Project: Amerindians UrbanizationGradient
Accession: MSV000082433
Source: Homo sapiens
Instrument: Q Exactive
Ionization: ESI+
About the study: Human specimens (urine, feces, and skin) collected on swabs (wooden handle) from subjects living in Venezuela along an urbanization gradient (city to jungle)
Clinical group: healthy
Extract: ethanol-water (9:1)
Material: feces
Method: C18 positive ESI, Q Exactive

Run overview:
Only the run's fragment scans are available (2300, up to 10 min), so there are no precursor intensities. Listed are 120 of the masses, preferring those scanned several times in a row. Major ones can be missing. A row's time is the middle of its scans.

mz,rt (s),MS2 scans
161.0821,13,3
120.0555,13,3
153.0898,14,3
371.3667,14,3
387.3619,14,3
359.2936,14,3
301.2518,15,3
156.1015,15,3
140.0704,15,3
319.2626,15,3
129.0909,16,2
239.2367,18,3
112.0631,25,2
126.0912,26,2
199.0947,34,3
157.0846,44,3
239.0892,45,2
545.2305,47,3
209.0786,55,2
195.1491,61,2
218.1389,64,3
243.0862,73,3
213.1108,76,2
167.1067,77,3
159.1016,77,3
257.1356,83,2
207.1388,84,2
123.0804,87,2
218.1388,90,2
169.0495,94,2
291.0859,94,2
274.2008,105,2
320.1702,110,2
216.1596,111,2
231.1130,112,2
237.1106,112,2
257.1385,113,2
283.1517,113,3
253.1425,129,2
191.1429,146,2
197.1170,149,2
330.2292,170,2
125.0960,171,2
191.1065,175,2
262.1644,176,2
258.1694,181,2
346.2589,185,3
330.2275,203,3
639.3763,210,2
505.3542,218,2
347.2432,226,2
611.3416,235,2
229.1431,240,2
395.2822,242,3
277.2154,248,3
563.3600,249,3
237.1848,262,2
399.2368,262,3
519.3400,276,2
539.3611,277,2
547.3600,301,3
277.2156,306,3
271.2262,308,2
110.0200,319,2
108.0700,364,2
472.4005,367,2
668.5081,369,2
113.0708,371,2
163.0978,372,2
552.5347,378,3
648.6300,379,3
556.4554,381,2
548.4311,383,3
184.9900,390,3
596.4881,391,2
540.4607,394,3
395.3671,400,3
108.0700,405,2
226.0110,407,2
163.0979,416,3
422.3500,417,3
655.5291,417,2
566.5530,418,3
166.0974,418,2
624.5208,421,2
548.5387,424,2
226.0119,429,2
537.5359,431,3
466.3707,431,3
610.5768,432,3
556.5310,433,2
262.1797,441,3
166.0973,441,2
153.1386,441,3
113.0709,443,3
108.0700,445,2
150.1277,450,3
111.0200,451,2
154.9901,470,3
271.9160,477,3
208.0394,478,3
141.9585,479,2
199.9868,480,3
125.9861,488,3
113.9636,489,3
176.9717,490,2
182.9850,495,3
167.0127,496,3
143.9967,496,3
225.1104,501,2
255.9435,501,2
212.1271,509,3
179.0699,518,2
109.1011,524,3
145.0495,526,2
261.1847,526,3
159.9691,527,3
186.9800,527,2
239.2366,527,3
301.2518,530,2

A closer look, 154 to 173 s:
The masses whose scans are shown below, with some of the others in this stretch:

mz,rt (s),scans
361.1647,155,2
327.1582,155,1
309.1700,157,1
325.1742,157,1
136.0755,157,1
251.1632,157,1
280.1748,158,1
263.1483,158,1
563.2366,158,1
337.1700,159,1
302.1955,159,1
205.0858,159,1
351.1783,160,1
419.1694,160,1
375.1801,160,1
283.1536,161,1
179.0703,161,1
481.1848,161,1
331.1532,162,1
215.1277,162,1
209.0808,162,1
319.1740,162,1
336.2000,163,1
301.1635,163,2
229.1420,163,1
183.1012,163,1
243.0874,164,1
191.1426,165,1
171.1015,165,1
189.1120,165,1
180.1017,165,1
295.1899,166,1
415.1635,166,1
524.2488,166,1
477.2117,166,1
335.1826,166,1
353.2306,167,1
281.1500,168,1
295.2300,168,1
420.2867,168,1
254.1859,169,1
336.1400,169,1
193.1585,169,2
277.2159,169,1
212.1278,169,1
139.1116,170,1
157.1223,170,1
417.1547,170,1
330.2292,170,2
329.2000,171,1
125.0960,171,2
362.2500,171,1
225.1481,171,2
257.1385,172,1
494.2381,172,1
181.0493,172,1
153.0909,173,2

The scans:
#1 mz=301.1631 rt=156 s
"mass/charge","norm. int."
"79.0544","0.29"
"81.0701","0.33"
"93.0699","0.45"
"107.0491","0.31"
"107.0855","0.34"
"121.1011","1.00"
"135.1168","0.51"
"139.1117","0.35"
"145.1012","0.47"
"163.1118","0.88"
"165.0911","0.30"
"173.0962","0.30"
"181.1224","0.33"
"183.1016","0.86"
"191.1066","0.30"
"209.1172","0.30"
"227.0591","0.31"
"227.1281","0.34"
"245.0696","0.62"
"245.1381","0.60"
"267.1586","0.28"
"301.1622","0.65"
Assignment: Mass differences fit C6H10O5 to 139.1117. By mass alone: 145.1012 C11H13+, 135.1168 C10H15+, 107.0855 C8H11+, 93.0699 C7H9+, 81.0701 C6H9+, 79.0544 C6H7+. No formula scored well. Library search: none.

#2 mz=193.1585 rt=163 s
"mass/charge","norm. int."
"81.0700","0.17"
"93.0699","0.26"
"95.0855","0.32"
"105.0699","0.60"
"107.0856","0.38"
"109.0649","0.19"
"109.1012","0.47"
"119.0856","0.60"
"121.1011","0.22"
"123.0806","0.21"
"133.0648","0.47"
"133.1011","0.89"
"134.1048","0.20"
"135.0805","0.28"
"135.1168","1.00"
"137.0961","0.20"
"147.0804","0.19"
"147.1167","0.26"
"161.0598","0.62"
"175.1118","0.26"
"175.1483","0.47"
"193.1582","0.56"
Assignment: C13H21O+; most likely C13H20O as [M+H]+. No structure assigned.
Fragment ions: 81.0700: C6H9+ | 93.0699: C7H9+ | 95.0855: C7H11+ loss of C6H10O | 105.0699: C8H9+ loss of C5H12O | 107.0856: C8H11+ loss of C5H10O | 109.0649: C7H9O+ loss of C6H12 | 109.1012: C8H13+ loss of C5H8O | 119.0856: C9H11+ loss of C4H10O | 135.0805: C9H11O+ loss of C4H10 | 135.1168: C10H15+ loss of C3H6O | 137.0961: C9H13O+ loss of C4H8 | 147.1167: C11H15+ loss of C2H6O | 175.1483: C13H19+ loss of H2O | 193.1582: C13H21O+ precursor
Possible structures for C13H20O [M+H]+ (probability): Ionone, CC(=O)C=CC1C(C)=CCCC1(C)C (0.09) | 1-(3-methyl-6-prop-1-en-2-ylcyclohex-2-en-1-yl)propan-2-one, C=C(C)C1CCC(C)=CC1CC(C)=O (0.05) | pseudoionone, CC(=O)C=CC=C(C)CCC=C(C)C (0.04) | other (0.82)

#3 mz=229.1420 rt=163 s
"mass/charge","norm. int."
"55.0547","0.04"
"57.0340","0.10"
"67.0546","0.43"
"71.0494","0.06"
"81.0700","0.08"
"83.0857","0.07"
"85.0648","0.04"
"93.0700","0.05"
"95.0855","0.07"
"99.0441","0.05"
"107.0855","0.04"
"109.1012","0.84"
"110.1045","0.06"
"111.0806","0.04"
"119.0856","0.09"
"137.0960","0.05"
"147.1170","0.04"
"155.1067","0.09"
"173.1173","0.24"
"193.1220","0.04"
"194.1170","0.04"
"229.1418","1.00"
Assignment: C12H21O4+; most likely C12H20O4 as [M+H]+. No structure assigned. A better scan would help confirm this.
Fragment ions: 55.0547: C4H7+ | 57.0340: C3H5O+ | 67.0546: C5H7+ | 71.0494: C4H7O+ | 81.0700: C6H9+ | 83.0857: C6H11+ | 85.0648: C5H9O+ | 93.0700: C7H9+ | 95.0855: C7H11+ | 99.0441: C5H7O2+ | 107.0855: C8H11+ | 109.1012: C8H13+ | 111.0806: C7H11O+ | 119.0856: C9H11+ | 137.0960: C9H13O+ loss of C3H8O3 | 147.1170: C11H15+ | 155.1067: C9H15O2+ loss of C3H6O2 | 173.1173: C9H17O3+ loss of C3H4O | 193.1220: C12H17O2+ loss of 2 H2O | 229.1418: C12H21O4+ precursor

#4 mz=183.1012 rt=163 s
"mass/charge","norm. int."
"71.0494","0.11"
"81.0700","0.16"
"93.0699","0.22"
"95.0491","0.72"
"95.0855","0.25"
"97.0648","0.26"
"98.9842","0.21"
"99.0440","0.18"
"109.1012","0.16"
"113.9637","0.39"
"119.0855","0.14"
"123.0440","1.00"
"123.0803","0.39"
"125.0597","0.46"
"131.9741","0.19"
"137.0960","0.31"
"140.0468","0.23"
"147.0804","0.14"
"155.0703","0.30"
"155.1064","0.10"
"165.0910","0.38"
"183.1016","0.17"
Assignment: Ion formula C10H15O3+; adduct and structure open.
Fragment ions: 71.0494: C4H7O+ | 81.0700: C6H9+ | 93.0699: C7H9+ loss of C3H6O3 | 95.0491: C6H7O+ loss of C4H8O2 | 95.0855: C7H11+ loss of C3H4O3 | 97.0648: C6H9O+ loss of C4H6O2 | 99.0440: C5H7O2+ loss of C5H8O | 109.1012: C8H13+ loss of C2H2O3 | 119.0855: C9H11+ loss of CH2O2 + H2O | 123.0440: C7H7O2+ loss of C3H8O | 125.0597: C7H9O2+ loss of C3H6O | 137.0960: C9H13O+ loss of CH2O2 | 140.0468: C7H8O3+• | 147.0804: C10H11O+ loss of 2 H2O | 155.0703: C8H11O3+ loss of C2H4 | 155.1064: C9H15O2+ loss of CO | 165.0910: C10H13O2+ loss of H2O | 183.1016: C10H15O3+ precursor

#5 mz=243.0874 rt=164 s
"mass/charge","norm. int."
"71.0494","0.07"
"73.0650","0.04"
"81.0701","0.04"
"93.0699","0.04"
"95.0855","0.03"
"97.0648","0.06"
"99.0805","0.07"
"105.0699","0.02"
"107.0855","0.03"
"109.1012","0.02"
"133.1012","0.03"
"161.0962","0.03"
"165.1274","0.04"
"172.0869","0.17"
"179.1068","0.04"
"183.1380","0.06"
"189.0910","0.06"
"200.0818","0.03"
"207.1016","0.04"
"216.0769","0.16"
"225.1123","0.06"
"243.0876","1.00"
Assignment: Ion formula probably C12H11N4O2+. A better scan would help confirm this.

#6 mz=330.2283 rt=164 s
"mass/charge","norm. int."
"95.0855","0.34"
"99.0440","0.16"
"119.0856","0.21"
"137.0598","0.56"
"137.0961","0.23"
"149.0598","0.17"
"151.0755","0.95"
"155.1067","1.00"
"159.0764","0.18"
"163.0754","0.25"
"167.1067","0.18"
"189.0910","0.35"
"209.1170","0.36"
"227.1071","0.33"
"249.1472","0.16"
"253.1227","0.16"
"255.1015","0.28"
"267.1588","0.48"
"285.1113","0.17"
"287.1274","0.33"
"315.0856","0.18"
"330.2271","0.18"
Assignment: C17H32NO5+; most likely C17H28O5 as [M+NH4]+. No structure assigned. A better scan would help confirm this.
Fragment ions: 95.0855: C7H11+ | 99.0440: C5H7O2+ | 119.0856: C9H11+ | 137.0598: C8H9O2+ | 137.0961: C9H13O+ | 149.0598: C9H9O2+ | 151.0755: C9H11O2+ | 155.1067: C9H15O2+ | 163.0754: C10H11O2+ | 167.1067: C10H15O2+ | 249.1472: C15H21O3+ | 267.1588: C15H23O4+ | 330.2271: C17H32NO5+ precursor
Possible structures for C17H28O5 [M+NH4]+ (probability): Arteether, CCOC1OC2OC3(C)CCC4C(C)CCC(C1C)C24OO3 (0.11) | other (0.89)

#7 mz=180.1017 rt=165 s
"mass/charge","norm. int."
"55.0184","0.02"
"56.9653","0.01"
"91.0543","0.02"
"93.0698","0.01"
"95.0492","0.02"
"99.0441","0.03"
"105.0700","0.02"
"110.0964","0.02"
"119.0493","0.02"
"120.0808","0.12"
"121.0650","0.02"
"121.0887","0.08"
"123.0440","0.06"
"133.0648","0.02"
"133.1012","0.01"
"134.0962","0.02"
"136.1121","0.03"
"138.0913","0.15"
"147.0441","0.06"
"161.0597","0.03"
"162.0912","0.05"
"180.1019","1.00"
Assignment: Ion formula C10H14NO2+; adduct and structure open.
Fragment ions: 55.0184: C3H3O+ | 91.0543: C7H7+ loss of C3H7NO2 | 93.0698: C7H9+ loss of C3H5NO2 | 95.0492: C6H7O+ loss of C4H7NO | 99.0441: C5H7O2+ loss of C5H7N | 105.0700: C8H9+ loss of C2H5NO2 | 110.0964: C7H12N+ loss of C3H2O2 | 119.0493: C8H7O+ loss of C2H7NO | 120.0808: C8H10N+ loss of C2H4O2 | 121.0650: C8H9O+ loss of C2H5NO | 123.0440: C7H7O2+ loss of C3H7N | 133.0648: C9H9O+ loss of CH5NO | 134.0962: C9H12N+ loss of CH2O2 | 136.1121: C9H14N+ loss of CO2 | 138.0913: C8H12NO+ loss of C2H2O | 162.0912: C10H12NO+ loss of H2O | 180.1019: C10H14NO2+ precursor

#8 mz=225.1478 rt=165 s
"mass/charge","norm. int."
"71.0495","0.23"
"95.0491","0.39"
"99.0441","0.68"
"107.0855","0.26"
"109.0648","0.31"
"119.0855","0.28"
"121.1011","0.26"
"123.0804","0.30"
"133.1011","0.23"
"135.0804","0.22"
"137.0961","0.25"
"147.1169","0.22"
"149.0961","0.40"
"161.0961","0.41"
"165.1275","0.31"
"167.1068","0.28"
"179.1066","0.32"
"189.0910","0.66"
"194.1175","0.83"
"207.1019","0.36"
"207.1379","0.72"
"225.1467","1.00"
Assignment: Mass differences fit H2O to 207.1379, C2H6O to 179.1066, C2H4O2 to 165.1275. By mass alone: 147.1169 C11H15+, 119.0855 C9H11+, 107.0855 C8H11+, 71.0495 C4H7O+. No formula scored well. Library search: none.

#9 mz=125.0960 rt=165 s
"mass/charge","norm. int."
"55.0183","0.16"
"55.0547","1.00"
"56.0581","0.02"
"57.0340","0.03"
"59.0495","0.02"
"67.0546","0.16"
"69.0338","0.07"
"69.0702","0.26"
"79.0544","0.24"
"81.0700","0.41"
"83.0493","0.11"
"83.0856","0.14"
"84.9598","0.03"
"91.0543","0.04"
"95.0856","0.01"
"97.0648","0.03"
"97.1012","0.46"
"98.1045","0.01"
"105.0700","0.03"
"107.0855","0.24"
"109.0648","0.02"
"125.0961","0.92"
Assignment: Ion formula C8H13O+; adduct and structure open.
Fragment ions: 55.0183: C3H3O+ loss of C5H10 | 55.0547: C4H7+ loss of C4H6O | 67.0546: C5H7+ loss of C3H6O | 69.0338: C4H5O+ loss of C4H8 | 69.0702: C5H9+ loss of C3H4O | 79.0544: C6H7+ loss of C2H6O | 81.0700: C6H9+ loss of C2H4O | 83.0493: C5H7O+ loss of C3H6 | 83.0856: C6H11+ loss of C2H2O | 97.1012: C7H13+ loss of CO | 107.0855: C8H11+ loss of H2O

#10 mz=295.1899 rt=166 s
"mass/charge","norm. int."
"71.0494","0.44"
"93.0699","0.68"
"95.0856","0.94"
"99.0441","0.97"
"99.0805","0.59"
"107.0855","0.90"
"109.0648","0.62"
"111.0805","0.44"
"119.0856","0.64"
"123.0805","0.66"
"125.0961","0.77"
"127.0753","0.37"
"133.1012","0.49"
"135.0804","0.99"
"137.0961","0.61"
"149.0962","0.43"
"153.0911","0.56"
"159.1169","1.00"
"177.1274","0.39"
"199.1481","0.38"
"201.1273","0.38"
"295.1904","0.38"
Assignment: By mass alone: 159.1169 C12H15+, 119.0856 C9H11+, 107.0855 C8H11+, 95.0856 C7H11+, 93.0699 C7H9+, 71.0494 C4H7O+. No formula scored well. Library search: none.

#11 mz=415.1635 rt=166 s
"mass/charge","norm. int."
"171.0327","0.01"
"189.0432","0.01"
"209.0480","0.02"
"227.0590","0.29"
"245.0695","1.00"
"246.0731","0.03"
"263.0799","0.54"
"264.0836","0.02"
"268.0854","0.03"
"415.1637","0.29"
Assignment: Ranked ion formulas (unconfirmed): C16H33O8P2+, score 0.09. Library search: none.

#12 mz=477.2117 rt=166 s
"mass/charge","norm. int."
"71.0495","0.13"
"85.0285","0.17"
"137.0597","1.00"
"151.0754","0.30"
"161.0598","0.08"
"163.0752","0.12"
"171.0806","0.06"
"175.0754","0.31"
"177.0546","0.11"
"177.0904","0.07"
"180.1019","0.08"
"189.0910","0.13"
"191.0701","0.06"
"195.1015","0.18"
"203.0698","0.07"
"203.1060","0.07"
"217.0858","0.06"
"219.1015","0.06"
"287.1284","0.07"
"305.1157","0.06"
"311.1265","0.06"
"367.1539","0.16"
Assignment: C25H33O9+; most likely C25H32O9 as [M+H]+. No structure assigned.
Fragment ions: 71.0495: C4H7O+ | 85.0285: C4H5O2+ | 137.0597: C8H9O2+ | 151.0754: C9H11O2+ | 161.0598: C10H9O2+ | 163.0752: C10H11O2+ | 171.0806: C12H11O+ | 175.0754: C11H11O2+ | 177.0546: C10H9O3+ | 177.0904: C11H13O2+ | 189.0910: C12H13O2+ | 191.0701: C11H11O3+ | 195.1015: C11H15O3+ | 203.0698: C12H11O3+ | 203.1060: C13H15O2+ | 217.0858: C13H13O3+ | 219.1015: C13H15O3+ | 287.1284: C17H19O4+ | 311.1265: C19H19O4+ | 367.1539: C22H23O5+

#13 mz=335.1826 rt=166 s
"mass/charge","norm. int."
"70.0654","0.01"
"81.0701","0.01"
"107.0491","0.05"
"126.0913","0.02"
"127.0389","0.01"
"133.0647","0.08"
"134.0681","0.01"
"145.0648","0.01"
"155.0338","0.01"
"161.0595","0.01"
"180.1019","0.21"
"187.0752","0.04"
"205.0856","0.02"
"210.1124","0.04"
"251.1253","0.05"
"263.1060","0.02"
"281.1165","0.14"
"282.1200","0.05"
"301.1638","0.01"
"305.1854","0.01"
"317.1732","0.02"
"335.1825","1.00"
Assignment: Comes out with scan 6, and together they fit one molecule, C17H28O5, as [M+NH4]+ there and [M+Na]+ here. So this ion is probably C17H28NaO5+.

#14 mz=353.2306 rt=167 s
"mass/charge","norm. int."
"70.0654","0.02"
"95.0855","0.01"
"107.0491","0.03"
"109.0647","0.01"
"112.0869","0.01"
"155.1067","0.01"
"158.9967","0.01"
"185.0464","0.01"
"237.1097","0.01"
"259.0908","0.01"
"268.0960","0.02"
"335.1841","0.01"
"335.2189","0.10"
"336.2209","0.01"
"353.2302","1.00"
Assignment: Mass differences fit H2O to 335.2189. By mass alone: 95.0855 C7H11+, 70.0654 C4H8N+. No formula scored well. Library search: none.

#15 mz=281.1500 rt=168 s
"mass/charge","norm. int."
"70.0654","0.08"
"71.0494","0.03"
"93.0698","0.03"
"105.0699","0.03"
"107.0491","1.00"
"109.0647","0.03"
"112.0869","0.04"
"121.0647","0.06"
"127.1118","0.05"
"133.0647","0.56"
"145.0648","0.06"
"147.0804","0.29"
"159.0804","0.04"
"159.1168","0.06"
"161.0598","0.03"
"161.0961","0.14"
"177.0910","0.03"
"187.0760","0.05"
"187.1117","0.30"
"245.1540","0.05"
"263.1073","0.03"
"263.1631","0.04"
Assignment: By mass alone: 159.1168 C12H15+, 70.0654 C4H8N+. Ranked ion formulas (unconfirmed): C14H21N2O4+, score 0.27. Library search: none.

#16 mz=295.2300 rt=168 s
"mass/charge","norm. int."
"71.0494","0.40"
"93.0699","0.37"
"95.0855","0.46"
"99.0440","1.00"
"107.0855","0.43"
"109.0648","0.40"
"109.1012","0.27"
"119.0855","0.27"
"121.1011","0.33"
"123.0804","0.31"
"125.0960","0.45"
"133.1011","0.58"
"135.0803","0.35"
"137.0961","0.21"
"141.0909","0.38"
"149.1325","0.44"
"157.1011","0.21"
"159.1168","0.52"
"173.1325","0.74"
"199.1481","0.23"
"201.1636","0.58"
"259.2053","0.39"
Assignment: By mass alone: 95.0855 C7H11+, 93.0699 C7H9+, 71.0494 C4H7O+. No formula scored well. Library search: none.

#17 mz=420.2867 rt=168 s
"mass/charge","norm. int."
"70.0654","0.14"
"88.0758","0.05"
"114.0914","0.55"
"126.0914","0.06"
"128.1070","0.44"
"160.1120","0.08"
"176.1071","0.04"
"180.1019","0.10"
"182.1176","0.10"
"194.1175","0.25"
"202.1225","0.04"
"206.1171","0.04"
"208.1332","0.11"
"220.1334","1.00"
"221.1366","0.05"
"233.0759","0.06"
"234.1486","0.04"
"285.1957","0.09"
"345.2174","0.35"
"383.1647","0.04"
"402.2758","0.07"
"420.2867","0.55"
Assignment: Ion formula probably C23H38N3O4+.
Fragment ions: 70.0654: C4H8N+ | 88.0758: C4H10NO+ | 114.0914: C6H12NO+ | 126.0914: C7H12NO+ | 128.1070: C7H14NO+ | 160.1120: C11H14N+ | 180.1019: C10H14NO2+ | 182.1176: C10H16NO2+ | 194.1175: C11H16NO2+ | 202.1225: C13H16NO+ | 206.1171: C12H16NO2+ | 208.1332: C12H18NO2+ | 220.1334: C13H18NO2+ | 234.1486: C14H20NO2+ | 285.1957: C18H25N2O+ | 345.2174: C20H29N2O3+ loss of C3H9NO | 402.2758: C23H36N3O3+ loss of H2O | 420.2867: C23H38N3O4+ precursor

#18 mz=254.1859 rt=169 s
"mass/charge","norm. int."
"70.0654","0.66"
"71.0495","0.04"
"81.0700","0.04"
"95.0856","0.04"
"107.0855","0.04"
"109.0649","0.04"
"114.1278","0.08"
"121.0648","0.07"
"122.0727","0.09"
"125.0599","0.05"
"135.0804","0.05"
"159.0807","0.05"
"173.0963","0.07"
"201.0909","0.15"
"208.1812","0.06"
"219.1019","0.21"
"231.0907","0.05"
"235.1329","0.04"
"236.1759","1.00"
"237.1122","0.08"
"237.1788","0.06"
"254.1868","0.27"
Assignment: C13H24N3O2+; most likely C13H23N3O2 as [M+H]+. No structure assigned.
Fragment ions: 70.0654: C4H8N+ | 71.0495: C4H7O+ | 107.0855: C8H11+ | 109.0649: C7H9O+ | 114.1278: C7H16N+ | 121.0648: C8H9O+ | 125.0599: C7H9O2+ | 135.0804: C9H11O+ | 208.1812: C12H22N3+ loss of CH2O2 | 236.1759: C13H22N3O+ loss of H2O | 254.1868: C13H24N3O2+ precursor

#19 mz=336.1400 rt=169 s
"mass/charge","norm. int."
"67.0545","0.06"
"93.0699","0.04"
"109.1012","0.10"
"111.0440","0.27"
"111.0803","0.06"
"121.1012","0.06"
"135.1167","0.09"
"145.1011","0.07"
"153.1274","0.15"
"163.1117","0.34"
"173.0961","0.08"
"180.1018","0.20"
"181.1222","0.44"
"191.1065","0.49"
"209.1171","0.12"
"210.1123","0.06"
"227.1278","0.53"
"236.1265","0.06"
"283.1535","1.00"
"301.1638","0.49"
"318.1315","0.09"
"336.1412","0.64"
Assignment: Ion formula probably C15H23NNaO6+. This ion alone may not settle the call.
Fragment ions: 67.0545: C5H7+ | 93.0699: C7H9+ | 109.1012: C8H13+ | 111.0440: C6H7O2+ | 111.0803: C7H11O+ | 135.1167: C10H15+ | 145.1011: C11H13+ | 153.1274: C10H17O+ | 163.1117: C11H15O+ | 173.0961: C12H13O+ | 180.1018: C10H14NO2+ | 181.1222: C11H17O2+ | 191.1065: C12H15O2+ | 209.1171: C12H17O3+ | 210.1123: C11H16NO3+ | 227.1278: C12H19O4+ | 236.1265: C11H19NNaO3+ | 283.1535: C15H23O5+ loss of NNaO | 318.1315: C15H21NNaO5+ loss of H2O | 336.1412: C15H23NNaO6+ precursor

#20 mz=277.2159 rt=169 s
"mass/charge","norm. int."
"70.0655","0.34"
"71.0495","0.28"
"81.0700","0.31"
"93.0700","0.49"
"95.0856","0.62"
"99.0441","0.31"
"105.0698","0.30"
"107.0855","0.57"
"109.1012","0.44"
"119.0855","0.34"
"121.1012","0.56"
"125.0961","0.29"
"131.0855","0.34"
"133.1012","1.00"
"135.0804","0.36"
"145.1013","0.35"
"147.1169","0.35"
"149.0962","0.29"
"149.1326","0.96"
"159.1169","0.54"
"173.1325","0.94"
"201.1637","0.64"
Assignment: By mass alone: 173.1325 C13H17+, 159.1169 C12H15+, 149.1326 C11H17+, 147.1169 C11H15+, 145.1013 C11H13+, 131.0855 C10H11+, 119.0855 C9H11+, 109.1012 C8H13+, 107.0855 C8H11+, 105.0698 C8H9+, 95.0856 C7H11+, 93.0700 C7H9+, 81.0700 C6H9+, 71.0495 C4H7O+, 70.0655 C4H8N+. No formula scored well. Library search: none.

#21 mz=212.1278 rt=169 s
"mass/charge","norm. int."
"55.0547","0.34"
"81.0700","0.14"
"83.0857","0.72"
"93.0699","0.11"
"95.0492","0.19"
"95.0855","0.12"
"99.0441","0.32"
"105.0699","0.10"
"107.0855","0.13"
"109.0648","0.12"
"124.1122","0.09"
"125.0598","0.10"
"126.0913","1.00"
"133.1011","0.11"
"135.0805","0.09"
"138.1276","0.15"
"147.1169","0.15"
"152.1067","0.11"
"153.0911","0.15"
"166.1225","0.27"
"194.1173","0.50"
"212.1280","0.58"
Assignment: Ion formula C11H18NO3+; adduct and structure open.
Fragment ions: 55.0547: C4H7+ | 81.0700: C6H9+ | 83.0857: C6H11+ | 93.0699: C7H9+ | 95.0492: C6H7O+ | 95.0855: C7H11+ | 99.0441: C5H7O2+ | 105.0699: C8H9+ | 107.0855: C8H11+ | 109.0648: C7H9O+ | 124.1122: C8H14N+ loss of C3H4O3 | 125.0598: C7H9O2+ loss of C4H9NO | 126.0913: C7H12NO+ loss of C4H6O2 | 135.0805: C9H11O+ loss of C2H7NO2 | 138.1276: C9H16N+ loss of C2H2O3 | 152.1067: C9H14NO+ loss of C2H4O2 | 153.0911: C9H13O2+ loss of C2H5NO | 166.1225: C10H16NO+ loss of CH2O2 | 194.1173: C11H16NO2+ loss of H2O | 212.1280: C11H18NO3+ precursor

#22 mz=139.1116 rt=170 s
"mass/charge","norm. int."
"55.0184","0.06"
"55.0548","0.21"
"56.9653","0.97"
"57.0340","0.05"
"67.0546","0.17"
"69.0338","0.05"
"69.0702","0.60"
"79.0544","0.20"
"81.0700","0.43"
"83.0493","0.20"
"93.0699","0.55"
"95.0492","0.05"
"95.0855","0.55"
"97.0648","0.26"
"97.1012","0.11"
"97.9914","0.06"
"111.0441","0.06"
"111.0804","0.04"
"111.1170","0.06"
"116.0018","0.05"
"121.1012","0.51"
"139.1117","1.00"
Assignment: Ion formula C9H15O+; adduct and structure open.
Fragment ions: 55.0184: C3H3O+ loss of C6H12 | 55.0548: C4H7+ loss of C5H8O | 57.0340: C3H5O+ loss of C6H10 | 67.0546: C5H7+ loss of C4H8O | 69.0338: C4H5O+ loss of C5H10 | 69.0702: C5H9+ loss of C4H6O | 79.0544: C6H7+ loss of C3H8O | 81.0700: C6H9+ loss of C3H6O | 83.0493: C5H7O+ loss of C4H8 | 93.0699: C7H9+ loss of C2H6O | 95.0492: C6H7O+ loss of C3H8 | 95.0855: C7H11+ loss of C2H4O | 97.0648: C6H9O+ loss of C3H6 | 97.1012: C7H13+ loss of C2H2O | 111.1170: C8H15+ loss of CO | 139.1117: C9H15O+ precursor

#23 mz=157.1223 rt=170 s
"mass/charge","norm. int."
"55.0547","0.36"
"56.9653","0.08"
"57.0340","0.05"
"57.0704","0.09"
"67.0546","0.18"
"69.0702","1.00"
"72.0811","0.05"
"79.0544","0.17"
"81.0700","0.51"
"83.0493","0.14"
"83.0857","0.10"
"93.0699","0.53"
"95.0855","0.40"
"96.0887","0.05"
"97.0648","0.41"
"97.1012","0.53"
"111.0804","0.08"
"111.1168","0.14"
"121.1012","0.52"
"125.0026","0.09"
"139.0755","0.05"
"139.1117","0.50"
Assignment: [M+H]+ of C9H16O2; a weak lead is Delta-nonalactone, CCCCC1CCCC(=O)O1 or something close to it. Class: Lactones.
Fragment ions: 55.0547: C4H7+ | 57.0340: C3H5O+ | 57.0704: C4H9+ | 67.0546: C5H7+ loss of C4H10O2 | 69.0702: C5H9+ loss of C4H8O2 | 79.0544: C6H7+ | 81.0700: C6H9+ loss of C3H8O2 | 83.0493: C5H7O+ loss of C4H10O | 83.0857: C6H11+ loss of C3H6O2 | 93.0699: C7H9+ | 95.0855: C7H11+ loss of C2H6O2 | 97.0648: C6H9O+ loss of C3H8O | 97.1012: C7H13+ loss of C2H4O2 | 111.0804: C7H11O+ loss of C2H6O | 111.1168: C8H15+ loss of CH2O2 | 139.1117: C9H15O+ loss of H2O
Possible structures for C9H16O2 [M+H]+ (probability): Delta-nonalactone, CCCCC1CCCC(=O)O1 (0.28) | -Nonanolactone, CCCCCC1CCC(=O)O1 (0.14) | 3-Methyl-4-octanolide, CCCCC1OC(=O)CC1C (0.05) | 4-Hydroxynonenal, CCCCCC(O)C=CC=O (0.03) | other (0.50)

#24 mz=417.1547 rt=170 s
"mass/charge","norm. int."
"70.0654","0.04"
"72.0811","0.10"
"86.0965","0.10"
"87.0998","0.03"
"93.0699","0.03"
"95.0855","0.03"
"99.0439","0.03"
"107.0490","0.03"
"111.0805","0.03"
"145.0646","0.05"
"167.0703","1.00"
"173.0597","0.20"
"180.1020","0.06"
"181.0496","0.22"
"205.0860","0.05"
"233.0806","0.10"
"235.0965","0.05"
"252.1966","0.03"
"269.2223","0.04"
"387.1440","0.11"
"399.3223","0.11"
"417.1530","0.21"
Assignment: Mass differences fit CH2O to 387.1440. By mass alone: 86.0965 C5H12N+, 72.0811 C4H10N+. Ranked ion formulas (unconfirmed): C23H21N4O4+, score 0.08. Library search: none.

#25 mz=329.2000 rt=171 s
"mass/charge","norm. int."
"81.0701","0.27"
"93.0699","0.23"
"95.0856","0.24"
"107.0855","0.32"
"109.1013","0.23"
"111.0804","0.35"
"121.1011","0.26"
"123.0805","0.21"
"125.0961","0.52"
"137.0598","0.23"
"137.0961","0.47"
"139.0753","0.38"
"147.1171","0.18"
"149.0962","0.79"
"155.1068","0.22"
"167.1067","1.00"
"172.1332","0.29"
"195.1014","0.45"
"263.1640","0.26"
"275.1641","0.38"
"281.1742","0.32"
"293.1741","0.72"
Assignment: By mass alone: 147.1171 C11H15+, 109.1013 C8H13+, 107.0855 C8H11+, 95.0856 C7H11+, 93.0699 C7H9+, 81.0701 C6H9+. No formula scored well. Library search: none.

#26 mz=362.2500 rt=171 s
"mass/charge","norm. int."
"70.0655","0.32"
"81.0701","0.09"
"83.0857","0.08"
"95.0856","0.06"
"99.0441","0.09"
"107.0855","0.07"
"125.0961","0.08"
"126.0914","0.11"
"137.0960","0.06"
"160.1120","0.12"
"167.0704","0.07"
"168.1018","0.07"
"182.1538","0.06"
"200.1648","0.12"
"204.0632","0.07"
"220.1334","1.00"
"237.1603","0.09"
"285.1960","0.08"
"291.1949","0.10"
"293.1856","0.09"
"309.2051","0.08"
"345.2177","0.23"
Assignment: By mass alone: 160.1120 C11H14N+, 107.0855 C8H11+, 95.0856 C7H11+, 83.0857 C6H11+, 81.0701 C6H9+, 70.0655 C4H8N+. No formula scored well. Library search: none.

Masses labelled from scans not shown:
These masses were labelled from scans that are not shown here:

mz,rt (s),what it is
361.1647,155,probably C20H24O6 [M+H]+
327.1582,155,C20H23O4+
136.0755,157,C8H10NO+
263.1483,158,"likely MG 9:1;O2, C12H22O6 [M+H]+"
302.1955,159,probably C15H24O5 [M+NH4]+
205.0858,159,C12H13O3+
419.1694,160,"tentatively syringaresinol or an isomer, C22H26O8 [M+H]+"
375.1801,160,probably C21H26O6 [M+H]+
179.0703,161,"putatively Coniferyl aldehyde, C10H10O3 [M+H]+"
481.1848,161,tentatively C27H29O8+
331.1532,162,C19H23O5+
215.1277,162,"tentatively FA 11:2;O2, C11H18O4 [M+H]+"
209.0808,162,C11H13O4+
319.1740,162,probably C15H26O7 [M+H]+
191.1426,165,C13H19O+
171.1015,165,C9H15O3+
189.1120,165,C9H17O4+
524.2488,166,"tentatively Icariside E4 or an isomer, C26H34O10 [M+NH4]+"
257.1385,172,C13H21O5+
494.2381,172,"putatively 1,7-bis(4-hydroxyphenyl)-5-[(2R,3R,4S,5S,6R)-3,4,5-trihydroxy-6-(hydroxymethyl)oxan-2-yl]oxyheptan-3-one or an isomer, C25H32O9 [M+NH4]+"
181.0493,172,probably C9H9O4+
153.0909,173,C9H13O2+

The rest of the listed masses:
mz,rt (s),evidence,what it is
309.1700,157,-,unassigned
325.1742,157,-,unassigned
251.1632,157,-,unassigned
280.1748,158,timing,probably [M+NH4]+ of the molecule that gives 263.1483 (likely MG 9:1;O2)
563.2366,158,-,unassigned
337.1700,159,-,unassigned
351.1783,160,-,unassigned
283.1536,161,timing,probably [M+H-2H2O]+ of the molecule that gives 319.1740 (C15H26O7)
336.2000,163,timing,probably [M+NH4]+ of the molecule that gives 319.1740 (C15H26O7)
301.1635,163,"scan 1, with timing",probably [M+H-H2O]+ of the molecule that gives 319.1740 (C15H26O7)
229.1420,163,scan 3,probably C12H20O4 [M+H]+
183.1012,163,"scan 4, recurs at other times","C10H15O3+ (perhaps background, or a peak's tail)"
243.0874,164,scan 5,tentatively C12H11N4O2+
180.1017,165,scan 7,C10H14NO2+
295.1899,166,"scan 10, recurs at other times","unassigned (perhaps background, or a peak's tail)"
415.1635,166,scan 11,unassigned
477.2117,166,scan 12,probably C25H32O9 [M+H]+
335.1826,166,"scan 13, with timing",probably [M+Na]+ of the molecule that gives 330.2292 (C17H28O5)
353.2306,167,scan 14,unassigned
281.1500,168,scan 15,unassigned
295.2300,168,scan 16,unassigned
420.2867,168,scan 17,tentatively C23H38N3O4+
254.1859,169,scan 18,probably C13H23N3O2 [M+H]+
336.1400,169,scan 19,tentatively C15H23NNaO6+
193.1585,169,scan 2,probably C13H20O [M+H]+
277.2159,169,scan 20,unassigned
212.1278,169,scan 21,C11H18NO3+
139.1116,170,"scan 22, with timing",probably [M+H-H2O]+ of the molecule that gives 157.1223 (tentatively Delta-nonalactone or an isomer)
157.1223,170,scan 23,"tentatively Delta-nonalactone or an isomer, C9H16O2 [M+H]+"
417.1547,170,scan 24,unassigned
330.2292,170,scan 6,probably C17H28O5 [M+NH4]+
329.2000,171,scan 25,unassigned
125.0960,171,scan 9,C8H13O+
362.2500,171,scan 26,unassigned
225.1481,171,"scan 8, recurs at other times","unassigned (perhaps background, or a peak's tail)"

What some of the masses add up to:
- At 158 s, 2 masses probably come from one molecule, likely MG 9:1;O2 (C12H22O6): 263.1483 [M+H]+ and 280.1748 [M+NH4]+.
- At 162 s, 4 masses probably come from one molecule, C15H26O7: 319.1740 [M+H]+, 336.2000 [M+NH4]+, 301.1635 [M+H-H2O]+ and 283.1536 [M+H-2H2O]+.
- At 170 s, 2 masses probably come from one molecule, tentatively Delta-nonalactone or an isomer (C9H16O2): 157.1223 [M+H]+ and 139.1116 [M+H-H2O]+.
- At 170 s, 2 masses probably come from one molecule, C17H28O5: 330.2292 [M+NH4]+ and 335.1826 [M+Na]+.